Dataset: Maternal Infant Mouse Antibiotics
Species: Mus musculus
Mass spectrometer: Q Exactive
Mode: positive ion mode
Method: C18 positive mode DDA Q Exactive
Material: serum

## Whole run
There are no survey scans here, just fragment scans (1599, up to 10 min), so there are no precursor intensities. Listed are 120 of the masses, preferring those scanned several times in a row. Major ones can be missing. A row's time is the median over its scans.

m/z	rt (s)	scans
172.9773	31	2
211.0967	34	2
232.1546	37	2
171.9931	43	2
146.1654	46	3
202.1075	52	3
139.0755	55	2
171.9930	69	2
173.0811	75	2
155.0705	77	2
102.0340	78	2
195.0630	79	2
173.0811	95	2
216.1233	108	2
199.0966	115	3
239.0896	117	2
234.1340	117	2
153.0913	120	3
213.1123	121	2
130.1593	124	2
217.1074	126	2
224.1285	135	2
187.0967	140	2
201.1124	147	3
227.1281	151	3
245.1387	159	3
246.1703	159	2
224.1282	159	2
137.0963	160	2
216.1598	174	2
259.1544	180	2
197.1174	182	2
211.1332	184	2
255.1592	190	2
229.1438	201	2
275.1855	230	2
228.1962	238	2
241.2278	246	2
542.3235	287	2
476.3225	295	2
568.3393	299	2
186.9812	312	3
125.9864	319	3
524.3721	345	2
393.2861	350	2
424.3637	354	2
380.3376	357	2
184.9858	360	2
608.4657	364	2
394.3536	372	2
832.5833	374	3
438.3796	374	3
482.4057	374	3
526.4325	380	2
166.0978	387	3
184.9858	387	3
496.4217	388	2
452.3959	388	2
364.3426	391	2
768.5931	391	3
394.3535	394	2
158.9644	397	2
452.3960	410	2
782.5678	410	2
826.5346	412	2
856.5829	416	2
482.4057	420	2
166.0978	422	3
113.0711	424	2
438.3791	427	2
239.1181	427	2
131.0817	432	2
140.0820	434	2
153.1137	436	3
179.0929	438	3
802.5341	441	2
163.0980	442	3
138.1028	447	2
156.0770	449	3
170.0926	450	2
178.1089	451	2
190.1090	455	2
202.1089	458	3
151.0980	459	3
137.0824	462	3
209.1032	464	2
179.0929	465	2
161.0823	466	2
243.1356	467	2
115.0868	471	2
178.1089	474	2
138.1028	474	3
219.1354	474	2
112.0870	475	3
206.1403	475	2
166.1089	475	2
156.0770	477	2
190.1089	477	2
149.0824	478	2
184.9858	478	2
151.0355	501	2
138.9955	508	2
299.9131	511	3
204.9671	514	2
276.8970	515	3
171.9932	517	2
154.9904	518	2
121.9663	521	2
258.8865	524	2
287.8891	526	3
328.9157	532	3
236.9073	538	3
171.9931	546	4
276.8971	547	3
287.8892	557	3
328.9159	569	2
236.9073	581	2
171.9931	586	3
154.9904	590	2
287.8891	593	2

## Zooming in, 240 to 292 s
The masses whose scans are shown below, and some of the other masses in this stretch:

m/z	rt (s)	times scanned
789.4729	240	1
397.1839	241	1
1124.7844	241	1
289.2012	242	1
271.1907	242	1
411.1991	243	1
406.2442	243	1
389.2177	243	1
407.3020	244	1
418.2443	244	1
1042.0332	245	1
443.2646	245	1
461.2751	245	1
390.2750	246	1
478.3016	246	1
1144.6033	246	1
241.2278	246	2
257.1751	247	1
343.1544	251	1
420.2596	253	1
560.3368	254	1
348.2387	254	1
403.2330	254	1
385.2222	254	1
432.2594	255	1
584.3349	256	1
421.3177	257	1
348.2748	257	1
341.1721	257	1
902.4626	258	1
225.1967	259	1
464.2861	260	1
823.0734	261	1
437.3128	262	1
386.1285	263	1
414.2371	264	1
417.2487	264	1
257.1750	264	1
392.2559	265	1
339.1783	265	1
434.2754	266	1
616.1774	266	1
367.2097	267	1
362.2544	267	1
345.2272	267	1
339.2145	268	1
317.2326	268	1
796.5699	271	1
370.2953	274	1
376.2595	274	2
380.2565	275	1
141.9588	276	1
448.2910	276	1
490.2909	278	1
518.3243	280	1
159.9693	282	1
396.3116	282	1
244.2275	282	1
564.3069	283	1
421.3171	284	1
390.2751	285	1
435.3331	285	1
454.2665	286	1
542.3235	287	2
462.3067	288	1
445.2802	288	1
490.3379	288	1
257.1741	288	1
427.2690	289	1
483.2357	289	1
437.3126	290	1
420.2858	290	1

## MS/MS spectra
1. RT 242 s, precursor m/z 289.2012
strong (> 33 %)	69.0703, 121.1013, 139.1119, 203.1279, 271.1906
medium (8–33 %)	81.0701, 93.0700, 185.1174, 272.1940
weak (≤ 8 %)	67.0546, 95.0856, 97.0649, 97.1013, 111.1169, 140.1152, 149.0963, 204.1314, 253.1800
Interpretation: [M+H]+ of C15H28O5; best candidate, uncertain: neopentyl glycol sebacate, CC(C)(CO)COC(=O)CCCCCCCCC(=O)O. Confidence 0.51.
Candidates for C15H28O5 [M+H]+, with the chance of each: neopentyl glycol sebacate, CC(C)(CO)COC(=O)CCCCCCCCC(=O)O, p=51%; 10-(5-hydroxypentoxy)-10-oxodecanoic acid, O=C(O)CCCCCCCCC(=O)OCCCCCO, p=4%; 10-(4-hydroxypentoxy)-10-oxodecanoic acid, CC(O)CCCOC(=O)CCCCCCCCC(=O)O, p=4%; other, p=41%
Assigned peaks: 271.1906 C15H27O4+ (H2O lost); 253.1800 C15H25O3+ (2 H2O lost); 203.1279 C10H19O4+ (C5H10O lost); 185.1174 C10H17O3+; 149.0963 C10H13O+; 139.1119 C9H15O+; 121.1013 C9H13+; 111.1169 C8H15+; 97.1013 C7H13+; 97.0649 C6H9O+; 95.0856 C7H11+; 93.0700 C7H9+; 81.0701 C6H9+; 69.0703 C5H9+; 67.0546 C5H7+

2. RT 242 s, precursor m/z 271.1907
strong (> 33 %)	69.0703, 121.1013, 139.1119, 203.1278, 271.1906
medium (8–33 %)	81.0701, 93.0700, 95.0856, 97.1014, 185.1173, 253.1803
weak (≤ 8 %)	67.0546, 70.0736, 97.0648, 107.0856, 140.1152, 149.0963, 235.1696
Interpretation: Appears at about the same time as scan 1, and the two masses fit one molecule, C15H28O5, as [M+H]+ there and [M+H-H2O]+ here. That would make the ion C15H27O4+.
Assigned peaks: 271.1906 precursor; 253.1803 C15H25O3+ (H2O lost); 235.1696 C15H23O2+ (2 H2O lost); 203.1278 C10H19O4+ (C5H8 lost); 185.1173 C10H17O3+ (C5H10O lost); 149.0963 C10H13O+; 139.1119 C9H15O+; 121.1013 C9H13+; 107.0856 C8H11+; 97.1014 C7H13+; 97.0648 C6H9O+; 95.0856 C7H11+; 93.0700 C7H9+; 81.0701 C6H9+; 69.0703 C5H9+; 67.0546 C5H7+

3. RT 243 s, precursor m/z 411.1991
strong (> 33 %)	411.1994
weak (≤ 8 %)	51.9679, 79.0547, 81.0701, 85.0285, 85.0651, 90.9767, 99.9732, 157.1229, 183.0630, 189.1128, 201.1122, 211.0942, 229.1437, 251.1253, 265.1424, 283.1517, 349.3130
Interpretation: Likely formula C19H32O8 ([M+Na]+, ion C19H32NaO8+). A better scan would help confirm this. Confidence 0.92.
Assigned peaks: 411.1994 precursor; 283.1517 C13H24NaO5+; 265.1424 C13H22NaO4+; 251.1253 C12H20NaO4+; 229.1437 C12H21O4+; 211.0942 C9H16NaO4+; 201.1122 C10H17O4+; 189.1128 C9H17O4+; 183.0630 C7H12NaO4+; 157.1229 C9H17O2+; 85.0651 C5H9O+; 85.0285 C4H5O2+; 81.0701 C6H9+; 79.0547 C6H7+

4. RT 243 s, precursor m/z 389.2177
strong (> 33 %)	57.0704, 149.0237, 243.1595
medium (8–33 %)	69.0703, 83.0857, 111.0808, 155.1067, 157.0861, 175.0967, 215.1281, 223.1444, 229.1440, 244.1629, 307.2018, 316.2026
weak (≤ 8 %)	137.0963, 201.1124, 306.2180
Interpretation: Elutes with scan 3, and the two masses fit one molecule, C19H32O8, as [M+Na]+ there and [M+H]+ here. That would make the ion C19H33O8+.
Assigned peaks: 243.1595 C13H23O4+; 229.1440 C12H21O4+; 215.1281 C11H19O4+; 201.1124 C10H17O4+; 175.0967 C8H15O4+; 157.0861 C8H13O3+; 155.1067 C9H15O2+; 149.0237 C8H5O3+; 137.0963 C9H13O+; 111.0808 C7H11O+; 83.0857 C6H11+; 69.0703 C5H9+; 57.0704 C4H9+

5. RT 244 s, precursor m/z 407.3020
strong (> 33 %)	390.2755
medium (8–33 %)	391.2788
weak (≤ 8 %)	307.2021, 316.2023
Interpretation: Likely formula C22H35N3O3 ([M+NH4]+, ion C22H39N4O3+). Confidence 0.85. Class: Benzene and substituted derivatives.
Assigned peaks: 390.2755 C22H36N3O3+ (NH3 lost); 307.2021 C17H27N2O3+

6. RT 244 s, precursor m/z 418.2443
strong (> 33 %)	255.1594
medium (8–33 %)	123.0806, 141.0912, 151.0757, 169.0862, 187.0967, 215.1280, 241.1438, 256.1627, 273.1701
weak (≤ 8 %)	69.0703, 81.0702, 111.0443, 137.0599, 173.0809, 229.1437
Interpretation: Likely formula C20H32O8 ([M+NH4]+, ion C20H36NO8+). Confidence 0.99.
Assigned peaks: 273.1701 C14H25O5+; 255.1594 C14H23O4+; 241.1438 C13H21O4+; 229.1437 C12H21O4+; 215.1280 C11H19O4+; 187.0967 C9H15O4+; 173.0809 C8H13O4+; 169.0862 C9H13O3+; 151.0757 C9H11O2+; 141.0912 C8H13O2+; 137.0599 C8H9O2+; 123.0806 C8H11O+; 111.0443 C6H7O2+; 81.0702 C6H9+; 69.0703 C5H9+

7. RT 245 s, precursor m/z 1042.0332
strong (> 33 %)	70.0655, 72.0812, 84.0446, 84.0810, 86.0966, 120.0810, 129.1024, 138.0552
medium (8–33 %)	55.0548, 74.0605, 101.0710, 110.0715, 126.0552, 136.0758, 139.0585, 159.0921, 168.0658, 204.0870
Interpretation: Fragments with one fitting formula: 168.0658 C8H10NO3+, 159.0921 C10H11N2+, 138.0552 C7H8NO2+, 136.0758 C8H10NO+, 129.1024 C6H13N2O+, 126.0552 C6H8NO2+, 120.0810 C8H10N+, 110.0715 C5H8N3+, 101.0710 C4H9N2O+, 86.0966 C5H12N+, 84.0810 C5H10N+, 84.0446 C4H6NO+, 74.0605 C3H8NO+, 72.0812 C4H10N+, 70.0655 C4H8N+. Often a marker: 159.0921 (tryptophan immonium), 120.0810 (phenylalanine immonium), 110.0715 (histidine immonium); isomers are possible.

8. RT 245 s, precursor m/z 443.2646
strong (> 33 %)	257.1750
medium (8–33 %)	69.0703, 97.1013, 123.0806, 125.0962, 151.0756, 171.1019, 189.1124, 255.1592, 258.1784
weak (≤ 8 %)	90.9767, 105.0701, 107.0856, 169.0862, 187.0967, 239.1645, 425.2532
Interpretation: Composition C23H39O8+; not identified further. Confidence 0.98.
Assigned peaks: 425.2532 C23H37O7+ (H2O lost); 257.1750 C14H25O4+; 255.1592 C14H23O4+; 239.1645 C14H23O3+; 189.1124 C9H17O4+; 187.0967 C9H15O4+; 171.1019 C9H15O3+; 169.0862 C9H13O3+; 151.0756 C9H11O2+; 125.0962 C8H13O+; 123.0806 C8H11O+; 107.0856 C8H11+; 105.0701 C8H9+; 97.1013 C7H13+; 69.0703 C5H9+

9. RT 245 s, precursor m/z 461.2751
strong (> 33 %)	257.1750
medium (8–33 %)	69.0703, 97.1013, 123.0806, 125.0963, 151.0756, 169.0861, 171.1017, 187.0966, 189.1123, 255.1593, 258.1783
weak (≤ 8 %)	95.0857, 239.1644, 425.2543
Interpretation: Likely formula C23H40O9 ([M+H]+, ion C23H41O9+). Confidence 0.95.
Assigned peaks: 425.2543 C23H37O7+ (2 H2O lost); 257.1750 C14H25O4+; 255.1593 C14H23O4+; 239.1644 C14H23O3+; 189.1123 C9H17O4+; 187.0966 C9H15O4+; 171.1017 C9H15O3+; 169.0861 C9H13O3+; 151.0756 C9H11O2+; 125.0963 C8H13O+; 123.0806 C8H11O+; 97.1013 C7H13+; 95.0857 C7H11+; 69.0703 C5H9+

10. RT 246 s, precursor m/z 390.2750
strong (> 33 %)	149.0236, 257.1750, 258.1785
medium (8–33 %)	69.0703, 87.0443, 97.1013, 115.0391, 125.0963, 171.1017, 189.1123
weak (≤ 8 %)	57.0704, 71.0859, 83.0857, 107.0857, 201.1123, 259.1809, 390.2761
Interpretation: Appears at about the same time as scan 5, and the two masses fit one molecule, C22H35N3O3, as [M+NH4]+ there and [M+H]+ here. That would make the ion C22H36N3O3+.

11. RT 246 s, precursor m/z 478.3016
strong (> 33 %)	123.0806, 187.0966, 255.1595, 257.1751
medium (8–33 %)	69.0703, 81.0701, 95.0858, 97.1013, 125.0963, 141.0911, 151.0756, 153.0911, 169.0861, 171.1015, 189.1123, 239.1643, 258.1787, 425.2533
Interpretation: Comes out with scan 9, and together they fit one molecule, C23H40O9, as [M+H]+ there and [M+NH4]+ here. That would make the ion C23H44NO9+.
Assigned peaks: 425.2533 C23H37O7+ (2 H2O + NH3 lost); 257.1751 C14H25O4+; 255.1595 C14H23O4+; 239.1643 C14H23O3+; 189.1123 C9H17O4+; 187.0966 C9H15O4+; 171.1015 C9H15O3+; 169.0861 C9H13O3+; 153.0911 C9H13O2+; 151.0756 C9H11O2+; 141.0911 C8H13O2+; 125.0963 C8H13O+; 123.0806 C8H11O+; 97.1013 C7H13+; 95.0858 C7H11+; 81.0701 C6H9+; 69.0703 C5H9+

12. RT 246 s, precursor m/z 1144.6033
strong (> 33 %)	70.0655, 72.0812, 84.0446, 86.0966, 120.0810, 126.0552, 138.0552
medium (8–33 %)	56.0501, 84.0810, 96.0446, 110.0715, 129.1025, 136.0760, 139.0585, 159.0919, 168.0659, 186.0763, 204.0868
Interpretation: Fragments with one fitting formula: 168.0659 C8H10NO3+, 159.0919 C10H11N2+, 138.0552 C7H8NO2+, 136.0760 C8H10NO+, 129.1025 C6H13N2O+, 126.0552 C6H8NO2+, 120.0810 C8H10N+, 110.0715 C5H8N3+, 96.0446 C5H6NO+, 86.0966 C5H12N+, 84.0810 C5H10N+, 84.0446 C4H6NO+, 72.0812 C4H10N+, 70.0655 C4H8N+. Often a marker: 120.0810 (phenylalanine immonium), 110.0715 (histidine immonium), 86.0966 (leucine or isoleucine immonium); isomers are possible.

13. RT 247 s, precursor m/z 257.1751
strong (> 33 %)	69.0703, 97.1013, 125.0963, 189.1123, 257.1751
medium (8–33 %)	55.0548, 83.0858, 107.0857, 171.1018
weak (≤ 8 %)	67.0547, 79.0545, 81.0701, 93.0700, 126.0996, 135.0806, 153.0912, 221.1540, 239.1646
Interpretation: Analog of Azelaic acid (O=C(O)CCCCCCCC(=O)O); mass difference +68.0626, +C5H8. Formula C14H24O4, [M+H]+. Treat the relationship as a lead only.
Assigned peaks: 257.1751 precursor; 239.1646 C14H23O3+ (H2O lost); 221.1540 C14H21O2+ (2 H2O lost); 189.1123 C9H17O4+ (C5H8 lost); 171.1018 C9H15O3+ (C5H10O lost); 153.0912 C9H13O2+; 135.0806 C9H11O+; 125.0963 C8H13O+; 107.0857 C8H11+; 97.1013 C7H13+; 93.0700 C7H9+; 83.0858 C6H11+; 81.0701 C6H9+; 79.0545 C6H7+; 69.0703 C5H9+; 67.0547 C5H7+; 55.0548 C4H7+

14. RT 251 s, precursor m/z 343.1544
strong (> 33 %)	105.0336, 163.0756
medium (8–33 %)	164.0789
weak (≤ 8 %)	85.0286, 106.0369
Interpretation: Composition C20H23O5+; not identified further. Confidence 1.00. Class: Benzene and substituted derivatives.
Assigned peaks: 163.0756 C10H11O2+; 105.0336 C7H5O+; 85.0286 C4H5O2+

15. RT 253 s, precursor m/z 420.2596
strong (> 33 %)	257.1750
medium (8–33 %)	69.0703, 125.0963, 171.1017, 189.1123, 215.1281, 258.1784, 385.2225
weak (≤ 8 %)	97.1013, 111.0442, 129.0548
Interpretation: Likely formula C20H34O8 ([M+NH4]+, ion C20H38NO8+). Confidence 0.99.
Candidates for C20H34O8 [M+NH4]+, with the chance of each: CC(C)(COC(=O)CCCCCCCC(=O)O)COC(=O)CCCCC(=O)O (in silico), p=21%; other, p=79%
Assigned peaks: 385.2225 C20H33O7+ (H2O + NH3 lost); 257.1750 C14H25O4+; 215.1281 C11H19O4+; 189.1123 C9H17O4+; 171.1017 C9H15O3+; 129.0548 C6H9O3+; 125.0963 C8H13O+; 111.0442 C6H7O2+; 97.1013 C7H13+; 69.0703 C5H9+

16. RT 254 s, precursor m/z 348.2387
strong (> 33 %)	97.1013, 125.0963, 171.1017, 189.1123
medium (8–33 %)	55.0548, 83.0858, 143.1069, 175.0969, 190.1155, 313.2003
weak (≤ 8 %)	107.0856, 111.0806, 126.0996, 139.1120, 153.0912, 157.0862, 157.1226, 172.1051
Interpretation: Likely formula C17H30O6 ([M+NH4]+, ion C17H34NO6+). Confidence 0.96. Class: Fatty Acyls.
Assigned peaks: 189.1123 C9H17O4+; 175.0969 C8H15O4+; 171.1017 C9H15O3+; 157.1226 C9H17O2+; 157.0862 C8H13O3+; 153.0912 C9H13O2+; 143.1069 C8H15O2+; 139.1120 C9H15O+; 125.0963 C8H13O+; 111.0806 C7H11O+; 107.0856 C8H11+; 97.1013 C7H13+; 83.0858 C6H11+; 55.0548 C4H7+

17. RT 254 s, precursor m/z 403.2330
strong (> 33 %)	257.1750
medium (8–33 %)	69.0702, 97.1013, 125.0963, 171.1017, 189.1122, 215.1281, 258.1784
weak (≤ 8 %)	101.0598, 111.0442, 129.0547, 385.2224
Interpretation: Comes out with scan 15, and together they fit one molecule, C20H34O8, as [M+NH4]+ there and [M+H]+ here. The ion is then C20H35O8+.
Candidates for C20H34O8 [M+H]+, with the chance of each: CC(C)(COC(=O)CCCCCCCC(=O)O)COC(=O)CCCCC(=O)O (in silico), p=18%; other, p=82%
Assigned peaks: 385.2224 C20H33O7+ (H2O lost); 257.1750 C14H25O4+; 215.1281 C11H19O4+; 189.1122 C9H17O4+; 171.1017 C9H15O3+; 129.0547 C6H9O3+; 125.0963 C8H13O+; 111.0442 C6H7O2+; 101.0598 C5H9O2+; 97.1013 C7H13+; 69.0702 C5H9+

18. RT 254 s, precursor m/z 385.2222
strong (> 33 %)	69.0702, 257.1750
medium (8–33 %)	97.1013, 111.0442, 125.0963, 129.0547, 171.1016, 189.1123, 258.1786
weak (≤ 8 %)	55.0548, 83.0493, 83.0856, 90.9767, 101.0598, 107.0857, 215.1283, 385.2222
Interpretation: Elutes with scan 15, and together they fit one molecule, C20H34O8, as [M+NH4]+ there and [M+H-H2O]+ here. So this ion is probably C20H33O7+.
Assigned peaks: 385.2222 precursor; 257.1750 C14H25O4+; 215.1283 C11H19O4+; 189.1123 C9H17O4+; 171.1016 C9H15O3+; 129.0547 C6H9O3+; 125.0963 C8H13O+; 111.0442 C6H7O2+; 107.0857 C8H11+; 101.0598 C5H9O2+; 97.1013 C7H13+; 83.0856 C6H11+; 83.0493 C5H7O+; 69.0702 C5H9+; 55.0548 C4H7+

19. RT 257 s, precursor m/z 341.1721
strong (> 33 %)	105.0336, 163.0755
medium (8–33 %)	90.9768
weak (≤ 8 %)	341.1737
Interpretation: Candidate ion formulas, none certain: C14H30O7P+ 0.13; C16H25N2O6+ 0.10.

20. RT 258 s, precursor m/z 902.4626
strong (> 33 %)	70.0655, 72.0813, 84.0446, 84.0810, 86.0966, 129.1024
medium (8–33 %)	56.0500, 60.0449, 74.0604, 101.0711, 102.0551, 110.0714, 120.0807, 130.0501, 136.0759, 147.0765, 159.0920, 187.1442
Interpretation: Fragments with one fitting formula: 159.0920 C10H11N2+, 147.0765 C5H11N2O3+, 136.0759 C8H10NO+, 130.0501 C5H8NO3+, 129.1024 C6H13N2O+, 120.0807 C8H10N+, 110.0714 C5H8N3+, 102.0551 C4H8NO2+, 101.0711 C4H9N2O+, 86.0966 C5H12N+, 84.0810 C5H10N+, 84.0446 C4H6NO+, 74.0604 C3H8NO+, 72.0813 C4H10N+, 70.0655 C4H8N+, 60.0449 C2H6NO+, 56.0500 C3H6N+. Often a marker: 159.0920 (tryptophan immonium), 120.0807 (phenylalanine immonium), 86.0966 (leucine or isoleucine immonium); isomers are possible.

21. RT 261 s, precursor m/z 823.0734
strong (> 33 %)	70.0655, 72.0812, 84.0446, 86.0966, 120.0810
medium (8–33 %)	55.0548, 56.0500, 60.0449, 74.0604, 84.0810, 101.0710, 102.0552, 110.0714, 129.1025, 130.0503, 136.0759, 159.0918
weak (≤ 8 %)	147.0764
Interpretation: Fragments with one fitting formula: 159.0918 C10H11N2+, 147.0764 C5H11N2O3+, 136.0759 C8H10NO+, 130.0503 C5H8NO3+, 129.1025 C6H13N2O+, 120.0810 C8H10N+, 110.0714 C5H8N3+, 102.0552 C4H8NO2+, 101.0710 C4H9N2O+, 86.0966 C5H12N+, 84.0810 C5H10N+, 84.0446 C4H6NO+, 74.0604 C3H8NO+, 72.0812 C4H10N+, 70.0655 C4H8N+, 60.0449 C2H6NO+. Often a marker: 120.0810 (phenylalanine immonium), 110.0714 (histidine immonium), 86.0966 (leucine or isoleucine immonium); isomers are possible.

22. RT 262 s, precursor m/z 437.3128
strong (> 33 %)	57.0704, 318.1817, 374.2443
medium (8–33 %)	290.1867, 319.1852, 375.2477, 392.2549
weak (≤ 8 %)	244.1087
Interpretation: Composition C23H41N4O4+; not identified further. A better scan would help confirm this. Confidence 0.94.
Assigned peaks: 392.2549 C21H34N3O4+ (C2H7N lost); 374.2443 C21H32N3O3+; 290.1867 C16H24N3O2+; 57.0704 C4H9+

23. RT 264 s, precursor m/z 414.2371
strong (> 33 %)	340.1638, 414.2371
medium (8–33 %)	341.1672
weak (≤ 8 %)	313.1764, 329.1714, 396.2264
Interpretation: Likely formula C21H33N3O4 ([M+Na]+, ion C21H33N3NaO4+). Another ion of the same compound would help confirm this. Confidence 0.77.
Assigned peaks: 414.2371 precursor; 396.2264 C21H31N3NaO3+ (H2O lost); 340.1638 C17H23N3NaO3+ (C4H10O lost); 329.1714 C16H24N3NaO3+•; 313.1764 C16H24N3NaO2+•

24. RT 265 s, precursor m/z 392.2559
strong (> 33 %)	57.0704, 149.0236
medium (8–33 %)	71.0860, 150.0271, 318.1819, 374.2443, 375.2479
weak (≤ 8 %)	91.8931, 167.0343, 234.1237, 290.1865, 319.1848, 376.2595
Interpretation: Elutes with scan 23, and the two masses fit one molecule, C21H33N3O4, as [M+Na]+ there and [M+H]+ here. That would make the ion C21H34N3O4+.
Candidates for C21H33N3O4 [M+H]+, with the chance of each: CC(C)(C)C(=O)Nc1cc(NC(=O)C(C)(C)C)c(O)c(NC(=O)C(C)(C)C)c1 (in silico), p=19%; other, p=81%
Assigned peaks: 374.2443 C21H32N3O3+ (H2O lost); 318.1819 C17H24N3O3+ (C4H10O lost); 290.1865 C16H24N3O2+; 234.1237 C12H16N3O2+; 167.0343 C8H7O4+; 149.0236 C8H5O3+; 71.0860 C5H11+; 57.0704 C4H9+

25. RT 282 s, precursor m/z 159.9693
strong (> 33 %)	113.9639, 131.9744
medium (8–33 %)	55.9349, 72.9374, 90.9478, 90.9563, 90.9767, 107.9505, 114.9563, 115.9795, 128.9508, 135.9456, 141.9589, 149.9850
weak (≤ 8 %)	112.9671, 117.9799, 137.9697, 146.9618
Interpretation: Likely inorganic or metal-containing ion. Confidence 0.80.

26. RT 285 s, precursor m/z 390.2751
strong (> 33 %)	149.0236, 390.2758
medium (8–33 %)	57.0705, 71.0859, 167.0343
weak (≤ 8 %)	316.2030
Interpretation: Tentative composition C22H36N3O3+. Another ion of the same compound would help confirm this. Confidence 0.67.
Assigned peaks: 390.2758 precursor; 316.2030 C18H26N3O2+ (C4H10O lost); 149.0236 C8H5O3+; 71.0859 C5H11+; 57.0705 C4H9+

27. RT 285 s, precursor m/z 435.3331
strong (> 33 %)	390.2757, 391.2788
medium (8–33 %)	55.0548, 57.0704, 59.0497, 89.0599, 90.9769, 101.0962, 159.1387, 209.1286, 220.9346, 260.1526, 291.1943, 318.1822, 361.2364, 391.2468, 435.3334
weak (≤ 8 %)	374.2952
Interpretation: Neutral losses: C2H7N to 390.2757. Fragments with one fitting formula: 101.0962 C6H13O+, 89.0599 C4H9O2+, 57.0704 C4H9+. Often a marker: 89.0599 (polyethylene glycol unit); isomers are possible.

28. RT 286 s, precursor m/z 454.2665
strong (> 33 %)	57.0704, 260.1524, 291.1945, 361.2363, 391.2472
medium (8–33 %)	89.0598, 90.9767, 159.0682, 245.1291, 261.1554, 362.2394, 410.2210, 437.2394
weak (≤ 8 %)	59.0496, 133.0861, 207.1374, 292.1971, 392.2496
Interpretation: Neutral losses: NH3 to 437.2394. Fragments with one fitting formula: 133.0861 C6H13O3+, 89.0598 C4H9O2+, 57.0704 C4H9+.

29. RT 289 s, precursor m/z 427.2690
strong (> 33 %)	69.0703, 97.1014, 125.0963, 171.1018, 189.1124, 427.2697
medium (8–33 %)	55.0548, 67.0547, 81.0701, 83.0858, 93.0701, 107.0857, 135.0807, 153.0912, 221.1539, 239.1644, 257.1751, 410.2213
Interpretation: Tentative composition C23H39O7+. Confidence 0.51.
Assigned peaks: 427.2697 precursor; 257.1751 C14H25O4+; 239.1644 C14H23O3+; 221.1539 C14H21O2+; 189.1124 C9H17O4+; 171.1018 C9H15O3+; 153.0912 C9H13O2+; 135.0807 C9H11O+; 125.0963 C8H13O+; 107.0857 C8H11+; 97.1014 C7H13+; 93.0701 C7H9+; 83.0858 C6H11+; 81.0701 C6H9+; 69.0703 C5H9+; 67.0547 C5H7+; 55.0548 C4H7+

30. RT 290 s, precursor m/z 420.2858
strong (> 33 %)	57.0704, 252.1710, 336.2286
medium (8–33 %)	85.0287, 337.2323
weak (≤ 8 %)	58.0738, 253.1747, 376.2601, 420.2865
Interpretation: Likely formula C23H37N3O4 ([M+H]+, ion C23H38N3O4+). Confidence 0.78.
Candidates for C23H37N3O4 [M+H]+, with the chance of each: CCOc1c(NC(=O)C(C)(C)C)cc(NC(=O)C(C)(C)C)cc1NC(=O)C(C)(C)C (in silico), p=10%; other, p=90%
Assigned peaks: 420.2865 precursor; 376.2601 C21H34N3O3+ (C2H4O lost); 336.2286 C18H30N3O3+ (C5H8O lost); 252.1710 C13H22N3O2+; 85.0287 C4H5O2+; 57.0704 C4H9+

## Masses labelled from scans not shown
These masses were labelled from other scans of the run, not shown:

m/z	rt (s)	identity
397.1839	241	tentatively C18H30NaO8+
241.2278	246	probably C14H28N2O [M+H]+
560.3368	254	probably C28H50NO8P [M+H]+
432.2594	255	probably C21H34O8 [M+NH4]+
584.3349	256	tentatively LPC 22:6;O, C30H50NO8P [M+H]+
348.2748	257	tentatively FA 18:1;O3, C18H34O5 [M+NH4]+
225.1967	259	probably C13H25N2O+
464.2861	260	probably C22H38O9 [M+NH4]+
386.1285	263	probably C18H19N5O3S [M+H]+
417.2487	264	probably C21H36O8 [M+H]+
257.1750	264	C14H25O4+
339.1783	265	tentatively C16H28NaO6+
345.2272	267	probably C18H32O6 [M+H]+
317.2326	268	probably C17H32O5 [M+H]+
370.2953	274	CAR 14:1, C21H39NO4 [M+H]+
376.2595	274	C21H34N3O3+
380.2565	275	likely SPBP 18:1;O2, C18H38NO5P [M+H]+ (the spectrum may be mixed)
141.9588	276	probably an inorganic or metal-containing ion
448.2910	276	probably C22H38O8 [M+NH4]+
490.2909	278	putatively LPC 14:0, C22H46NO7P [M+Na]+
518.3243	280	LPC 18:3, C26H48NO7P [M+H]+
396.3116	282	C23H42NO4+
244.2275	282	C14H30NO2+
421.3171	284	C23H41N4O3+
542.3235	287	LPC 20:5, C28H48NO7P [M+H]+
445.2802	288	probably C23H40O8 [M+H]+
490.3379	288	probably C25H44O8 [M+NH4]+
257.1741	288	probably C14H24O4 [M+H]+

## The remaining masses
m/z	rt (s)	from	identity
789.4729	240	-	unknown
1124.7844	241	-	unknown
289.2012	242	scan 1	tentatively neopentyl glycol sebacate, C15H28O5 [M+H]+, usually a lab contaminant
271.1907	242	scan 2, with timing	probably [M+H-H2O]+ of the molecule that gives 289.2012 (tentatively neopentyl glycol sebacate), usually a lab contaminant
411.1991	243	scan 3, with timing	probably [M+Na]+ of the molecule that gives 389.2177 (C19H32O8)
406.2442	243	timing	probably [M+NH4]+ of the molecule that gives 389.2177 (C19H32O8)
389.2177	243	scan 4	probably C19H32O8 [M+H]+
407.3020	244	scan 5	probably C22H35N3O3 [M+NH4]+
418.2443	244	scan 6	probably C20H32O8 [M+NH4]+
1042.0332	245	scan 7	unknown
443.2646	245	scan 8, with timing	probably [M+H-H2O]+ of the molecule that gives 461.2751 (C23H40O9)
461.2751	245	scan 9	probably C23H40O9 [M+H]+
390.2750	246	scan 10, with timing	probably [M+H]+ of the molecule that gives 407.3020 (C22H35N3O3)
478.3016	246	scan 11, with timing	probably [M+NH4]+ of the molecule that gives 461.2751 (C23H40O9)
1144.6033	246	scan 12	unknown
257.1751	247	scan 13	probably C14H24O4 [M+H]+
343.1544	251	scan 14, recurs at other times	C20H23O5+ (perhaps background, or a peak's tail)
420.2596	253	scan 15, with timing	probably [M+NH4]+ of the molecule that gives 403.2330 (C20H34O8)
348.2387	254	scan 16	probably C17H30O6 [M+NH4]+
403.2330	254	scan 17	probably C20H34O8 [M+H]+
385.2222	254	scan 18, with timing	probably [M+H-H2O]+ of the molecule that gives 403.2330 (C20H34O8)
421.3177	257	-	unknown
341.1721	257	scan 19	unknown
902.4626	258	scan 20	unknown
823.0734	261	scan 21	unknown
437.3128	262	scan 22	probably C23H41N4O4+
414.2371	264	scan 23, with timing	probably [M+Na]+ of the molecule that gives 392.2559 (C21H33N3O4)
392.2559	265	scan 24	probably C21H33N3O4 [M+H]+
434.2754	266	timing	probably [M+NH4]+ of the molecule that gives 417.2487 (C21H36O8)
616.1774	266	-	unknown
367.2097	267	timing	probably [M+Na]+ of the molecule that gives 345.2272 (C18H32O6)
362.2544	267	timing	probably [M+NH4]+ of the molecule that gives 345.2272 (C18H32O6)
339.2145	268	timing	probably [M+Na]+ of the molecule that gives 317.2326 (C17H32O5)
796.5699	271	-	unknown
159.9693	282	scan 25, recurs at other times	probably an inorganic or metal-containing ion (perhaps background, or a peak's tail)
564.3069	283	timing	probably [M+Na]+ of the molecule that gives 542.3235 (LPC 20:5)
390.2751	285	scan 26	tentatively C22H36N3O3+
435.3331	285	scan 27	unknown
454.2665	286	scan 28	unknown
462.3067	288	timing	probably [M+NH4]+ of the molecule that gives 445.2802 (C23H40O8)
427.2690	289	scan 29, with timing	probably [M+H-H2O]+ of the molecule that gives 445.2802 (C23H40O8)
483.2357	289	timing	probably [M+K]+ of the molecule that gives 445.2802 (C23H40O8)
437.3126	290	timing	probably [M+NH4]+ of the molecule that gives 420.2858 (C23H37N3O4)
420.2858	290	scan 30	probably C23H37N3O4 [M+H]+

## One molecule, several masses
- At 242 s, 2 masses probably come from one molecule, tentatively neopentyl glycol sebacate (C15H28O5), usually a lab contaminant: 289.2012 [M+H]+ and 271.1907 [M+H-H2O]+.
- At 243 s, 3 masses probably come from one molecule, C19H32O8: 389.2177 [M+H]+, 411.1991 [M+Na]+ and 406.2442 [M+NH4]+.
- At 244 s, 2 masses probably come from one molecule, C22H35N3O3: 407.3020 [M+NH4]+ and 390.2750 [M+H]+.
- At 245 s, 3 masses probably come from one molecule, C23H40O9: 461.2751 [M+H]+, 478.3016 [M+NH4]+ and 443.2646 [M+H-H2O]+.
- At 254 s, 3 masses probably come from one molecule, C20H34O8: 403.2330 [M+H]+, 420.2596 [M+NH4]+ and 385.2222 [M+H-H2O]+.
- At 264 s, 2 masses probably come from one molecule, C21H36O8: 417.2487 [M+H]+ and 434.2754 [M+NH4]+.
- At 265 s, 2 masses probably come from one molecule, C21H33N3O4: 392.2559 [M+H]+ and 414.2371 [M+Na]+.
- At 267 s, 3 masses probably come from one molecule, C18H32O6: 345.2272 [M+H]+, 367.2097 [M+Na]+ and 362.2544 [M+NH4]+.
- At 268 s, 2 masses probably come from one molecule, C17H32O5: 317.2326 [M+H]+ and 339.2145 [M+Na]+.
- At 287 s, 2 masses probably come from one molecule, LPC 20:5 (C28H48NO7P): 542.3235 [M+H]+ and 564.3069 [M+Na]+.
- At 288 s, 4 masses probably come from one molecule, C23H40O8: 445.2802 [M+H]+, 462.3067 [M+NH4]+, 483.2357 [M+K]+ and 427.2690 [M+H-H2O]+.
- At 290 s, 2 masses probably come from one molecule, C23H37N3O4: 420.2858 [M+H]+ and 437.3126 [M+NH4]+.